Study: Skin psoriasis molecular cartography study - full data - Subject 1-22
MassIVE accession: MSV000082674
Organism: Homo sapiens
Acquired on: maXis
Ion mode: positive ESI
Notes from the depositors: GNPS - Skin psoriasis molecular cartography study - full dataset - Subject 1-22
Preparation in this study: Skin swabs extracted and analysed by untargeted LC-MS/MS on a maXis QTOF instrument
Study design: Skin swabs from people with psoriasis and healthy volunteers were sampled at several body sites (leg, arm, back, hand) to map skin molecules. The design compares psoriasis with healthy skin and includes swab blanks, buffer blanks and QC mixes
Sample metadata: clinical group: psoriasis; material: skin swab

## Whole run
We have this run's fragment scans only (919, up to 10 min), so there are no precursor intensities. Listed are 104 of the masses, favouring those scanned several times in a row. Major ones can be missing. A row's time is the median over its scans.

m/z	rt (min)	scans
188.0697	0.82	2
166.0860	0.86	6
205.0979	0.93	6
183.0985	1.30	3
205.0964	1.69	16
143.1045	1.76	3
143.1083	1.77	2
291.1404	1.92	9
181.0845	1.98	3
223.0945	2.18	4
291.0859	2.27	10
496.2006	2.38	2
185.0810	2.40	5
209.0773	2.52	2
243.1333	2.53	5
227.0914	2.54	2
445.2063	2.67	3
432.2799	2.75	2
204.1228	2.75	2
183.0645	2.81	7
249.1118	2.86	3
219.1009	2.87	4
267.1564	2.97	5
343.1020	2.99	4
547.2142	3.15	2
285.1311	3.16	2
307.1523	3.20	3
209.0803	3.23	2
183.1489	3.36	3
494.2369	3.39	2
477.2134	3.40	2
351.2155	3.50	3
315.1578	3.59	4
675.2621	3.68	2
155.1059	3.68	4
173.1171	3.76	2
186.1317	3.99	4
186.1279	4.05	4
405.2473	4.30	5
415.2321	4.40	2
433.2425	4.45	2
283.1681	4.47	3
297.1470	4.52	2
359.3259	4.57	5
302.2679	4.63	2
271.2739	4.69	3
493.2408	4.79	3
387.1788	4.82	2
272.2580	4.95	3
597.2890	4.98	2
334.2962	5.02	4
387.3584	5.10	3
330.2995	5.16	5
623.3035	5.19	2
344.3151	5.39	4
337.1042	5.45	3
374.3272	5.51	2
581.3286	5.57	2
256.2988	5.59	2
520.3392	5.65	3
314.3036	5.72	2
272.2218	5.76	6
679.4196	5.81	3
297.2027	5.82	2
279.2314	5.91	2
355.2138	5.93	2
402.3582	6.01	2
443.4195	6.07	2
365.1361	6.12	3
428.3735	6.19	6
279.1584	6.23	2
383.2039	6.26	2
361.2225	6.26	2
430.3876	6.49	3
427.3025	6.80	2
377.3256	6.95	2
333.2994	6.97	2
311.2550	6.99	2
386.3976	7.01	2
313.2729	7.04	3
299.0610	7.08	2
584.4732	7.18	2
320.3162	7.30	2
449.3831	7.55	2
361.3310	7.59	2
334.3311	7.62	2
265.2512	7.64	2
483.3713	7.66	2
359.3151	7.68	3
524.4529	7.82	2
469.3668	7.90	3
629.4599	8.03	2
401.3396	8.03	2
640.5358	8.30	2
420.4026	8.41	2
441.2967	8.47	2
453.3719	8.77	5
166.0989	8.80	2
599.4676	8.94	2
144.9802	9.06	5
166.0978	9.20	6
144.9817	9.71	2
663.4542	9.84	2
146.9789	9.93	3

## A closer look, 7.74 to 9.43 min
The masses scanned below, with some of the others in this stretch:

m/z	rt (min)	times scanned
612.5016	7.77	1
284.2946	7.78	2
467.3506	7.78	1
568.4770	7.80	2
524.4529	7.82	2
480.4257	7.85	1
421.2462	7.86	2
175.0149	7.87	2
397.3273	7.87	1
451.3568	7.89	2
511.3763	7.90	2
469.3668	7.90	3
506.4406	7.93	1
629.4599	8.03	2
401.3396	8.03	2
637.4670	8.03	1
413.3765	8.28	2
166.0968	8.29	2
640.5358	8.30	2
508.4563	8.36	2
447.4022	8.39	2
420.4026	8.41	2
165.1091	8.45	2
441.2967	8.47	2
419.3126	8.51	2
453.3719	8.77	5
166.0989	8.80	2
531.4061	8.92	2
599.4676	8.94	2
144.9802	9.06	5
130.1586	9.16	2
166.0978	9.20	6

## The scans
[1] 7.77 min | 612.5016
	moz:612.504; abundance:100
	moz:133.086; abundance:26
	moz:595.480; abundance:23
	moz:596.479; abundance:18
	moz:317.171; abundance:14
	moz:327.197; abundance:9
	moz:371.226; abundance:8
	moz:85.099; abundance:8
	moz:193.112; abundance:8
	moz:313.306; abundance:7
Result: Assigned ions: 595.480 C32H67O9+, 371.226 C16H35O9+. C32H70NO9+; most likely C32H66O9 as [M+NH4]+. No structure assigned.

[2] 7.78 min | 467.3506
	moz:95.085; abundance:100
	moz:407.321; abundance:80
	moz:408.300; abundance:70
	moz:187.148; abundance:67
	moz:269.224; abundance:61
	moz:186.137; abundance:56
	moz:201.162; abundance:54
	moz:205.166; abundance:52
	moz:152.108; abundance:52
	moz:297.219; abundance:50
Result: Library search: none. No confident formula. Small ions: 152.108 C9H14NO+, 95.085 C7H11+.

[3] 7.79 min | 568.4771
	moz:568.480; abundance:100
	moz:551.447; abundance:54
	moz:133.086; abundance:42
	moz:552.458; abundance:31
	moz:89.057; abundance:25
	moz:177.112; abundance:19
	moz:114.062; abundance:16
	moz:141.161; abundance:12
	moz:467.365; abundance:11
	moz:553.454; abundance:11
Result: The ion is C30H66NO8+. This scan alone may not settle the call.

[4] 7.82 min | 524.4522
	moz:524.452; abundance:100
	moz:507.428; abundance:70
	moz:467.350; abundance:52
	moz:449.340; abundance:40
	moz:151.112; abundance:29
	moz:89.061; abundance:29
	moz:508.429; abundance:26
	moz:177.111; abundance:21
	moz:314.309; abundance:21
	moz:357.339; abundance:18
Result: Assigned ions: 507.428 C28H59O7+, 151.112 C10H15O+. Tentative composition C28H62NO7+.

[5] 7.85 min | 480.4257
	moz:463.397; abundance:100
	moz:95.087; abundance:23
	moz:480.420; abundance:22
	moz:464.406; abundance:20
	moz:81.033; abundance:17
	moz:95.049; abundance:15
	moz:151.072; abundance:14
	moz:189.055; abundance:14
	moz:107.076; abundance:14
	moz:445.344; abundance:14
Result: [M+NH4]+ of C26H54O6; a weak lead is 2-[2-[2-[2-(2-hexadecoxyethoxy)ethoxy]ethoxy]ethoxy]ethanol, CCCCCCCCCCCCCCCCOCCOCCOCCOCCOCCO or something close to it. This scan alone may not settle the call. Estimated probability 0.50.

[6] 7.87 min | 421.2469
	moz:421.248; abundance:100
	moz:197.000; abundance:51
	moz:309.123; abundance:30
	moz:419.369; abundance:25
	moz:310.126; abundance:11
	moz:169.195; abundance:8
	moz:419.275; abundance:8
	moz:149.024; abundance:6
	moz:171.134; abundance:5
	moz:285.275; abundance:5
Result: Fragments: 309.123 C14H23NaO4P+, 169.195 C12H25+. Tentative composition C22H39NaO4P+.

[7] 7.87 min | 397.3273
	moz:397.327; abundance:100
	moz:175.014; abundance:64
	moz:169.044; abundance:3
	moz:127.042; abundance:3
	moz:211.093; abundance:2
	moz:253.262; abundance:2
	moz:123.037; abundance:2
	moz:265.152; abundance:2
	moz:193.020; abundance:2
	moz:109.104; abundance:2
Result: Tentative composition C22H46NaO4+. This ion alone may not settle the call.

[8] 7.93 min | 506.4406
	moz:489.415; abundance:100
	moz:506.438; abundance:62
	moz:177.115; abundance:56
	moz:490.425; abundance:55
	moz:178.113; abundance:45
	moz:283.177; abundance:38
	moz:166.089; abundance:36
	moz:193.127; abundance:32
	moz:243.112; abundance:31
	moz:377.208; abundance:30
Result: Tentative composition C28H60NO6+. This scan alone may not settle the call.

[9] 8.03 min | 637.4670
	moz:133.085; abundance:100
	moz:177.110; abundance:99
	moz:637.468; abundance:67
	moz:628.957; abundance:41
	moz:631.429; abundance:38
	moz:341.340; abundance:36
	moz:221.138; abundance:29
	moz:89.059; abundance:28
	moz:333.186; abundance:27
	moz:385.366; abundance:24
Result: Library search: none. No confident formula. Small ions: 89.059 C4H9O2+. Commonly read as 89.059 (polyethylene glycol unit), though other structures fit.

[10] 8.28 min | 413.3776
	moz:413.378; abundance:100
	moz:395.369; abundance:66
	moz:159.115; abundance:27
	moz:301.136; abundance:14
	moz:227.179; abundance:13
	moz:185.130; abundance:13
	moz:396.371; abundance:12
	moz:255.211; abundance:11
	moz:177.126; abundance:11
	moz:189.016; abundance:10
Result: Fragment formulas: 395.369 C29H47+, 255.211 C19H27+, 227.179 C17H23+, 177.126 C12H17O+. The ion is C29H49O+. Estimated probability 0.99.
Ranked candidates for C29H48O [M+H]+:
CCC1C=C2CC(=O)CCC2(C)C2CCC3(C)C(C(C)CCCC(C)C)CCC3C12: 0.07
CCC(C=CC(C)C1CCC2C3CC=C4CC(O)CCC(C4)C3CCC12C)C(C)C: 0.04
other: 0.89

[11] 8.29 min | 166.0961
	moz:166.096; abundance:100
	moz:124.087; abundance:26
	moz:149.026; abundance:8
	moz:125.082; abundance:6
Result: C8H12N3O+; most likely C8H11N3O as [M+H]+. No structure assigned. Estimated probability 0.94.

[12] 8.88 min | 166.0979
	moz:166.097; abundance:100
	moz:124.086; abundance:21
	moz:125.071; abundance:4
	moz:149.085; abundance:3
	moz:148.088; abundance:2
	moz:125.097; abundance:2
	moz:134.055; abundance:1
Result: Fragment formulas: 148.088 C8H10N3+, 125.071 C6H9N2O+, 124.086 C6H10N3+. C8H12N3O+; most likely C8H11N3O as [M+H]+. No structure assigned. Estimated probability 0.97.
Ranked candidates for C8H11N3O [M+H]+:
N-(4,6-dimethylpyrimidin-2-yl)acetamide, CC(=O)Nc1nc(C)cc(C)n1: 0.05
N-(2,5-dimethylpyrimidin-4-yl)acetamide, CC(=O)Nc1nc(C)ncc1C (in silico): 0.05
other: 0.90

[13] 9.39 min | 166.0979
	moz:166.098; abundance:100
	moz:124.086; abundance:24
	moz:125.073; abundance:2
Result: C8H12N3O+; most likely C8H11N3O as [M+H]+. No structure assigned. Estimated probability 0.98.
Ranked candidates for C8H11N3O [M+H]+:
N-(4,6-dimethylpyrimidin-2-yl)acetamide, CC(=O)Nc1nc(C)cc(C)n1: 0.15
other: 0.85

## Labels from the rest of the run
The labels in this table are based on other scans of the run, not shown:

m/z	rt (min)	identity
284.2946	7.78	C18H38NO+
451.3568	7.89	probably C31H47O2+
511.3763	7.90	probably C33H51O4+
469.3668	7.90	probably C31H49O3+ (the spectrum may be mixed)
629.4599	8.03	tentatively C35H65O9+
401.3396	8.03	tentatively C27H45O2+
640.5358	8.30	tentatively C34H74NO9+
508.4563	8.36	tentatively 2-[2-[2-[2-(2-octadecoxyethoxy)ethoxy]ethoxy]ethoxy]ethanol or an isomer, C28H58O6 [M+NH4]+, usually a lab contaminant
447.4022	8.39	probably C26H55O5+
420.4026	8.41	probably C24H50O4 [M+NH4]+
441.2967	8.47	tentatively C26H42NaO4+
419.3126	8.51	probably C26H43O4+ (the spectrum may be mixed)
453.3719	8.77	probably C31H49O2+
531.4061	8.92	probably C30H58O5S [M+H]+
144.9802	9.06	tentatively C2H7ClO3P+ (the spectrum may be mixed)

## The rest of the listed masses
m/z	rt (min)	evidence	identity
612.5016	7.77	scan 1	probably C32H66O9 [M+NH4]+, in a PEG-type series, so probably a contaminant
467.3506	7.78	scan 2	unlabelled
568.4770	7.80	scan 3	probably C30H66NO8+, in a PEG-type series, so probably a contaminant
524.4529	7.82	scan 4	tentatively C28H62NO7+, in a PEG-type series, so probably a contaminant
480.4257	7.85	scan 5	tentatively 2-[2-[2-[2-(2-hexadecoxyethoxy)ethoxy]ethoxy]ethoxy]ethanol or an isomer, C26H54O6 [M+NH4]+, usually a lab contaminant
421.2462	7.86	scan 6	tentatively C22H39NaO4P+
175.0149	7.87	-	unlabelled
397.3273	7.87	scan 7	tentatively C22H46NaO4+
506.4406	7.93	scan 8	tentatively C28H60NO6+
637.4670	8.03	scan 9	unlabelled
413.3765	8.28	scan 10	C29H49O+
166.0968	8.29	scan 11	probably C8H11N3O [M+H]+
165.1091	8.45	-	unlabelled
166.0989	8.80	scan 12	probably C8H11N3O [M+H]+
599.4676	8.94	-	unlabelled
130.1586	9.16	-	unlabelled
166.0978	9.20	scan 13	probably C8H11N3O [M+H]+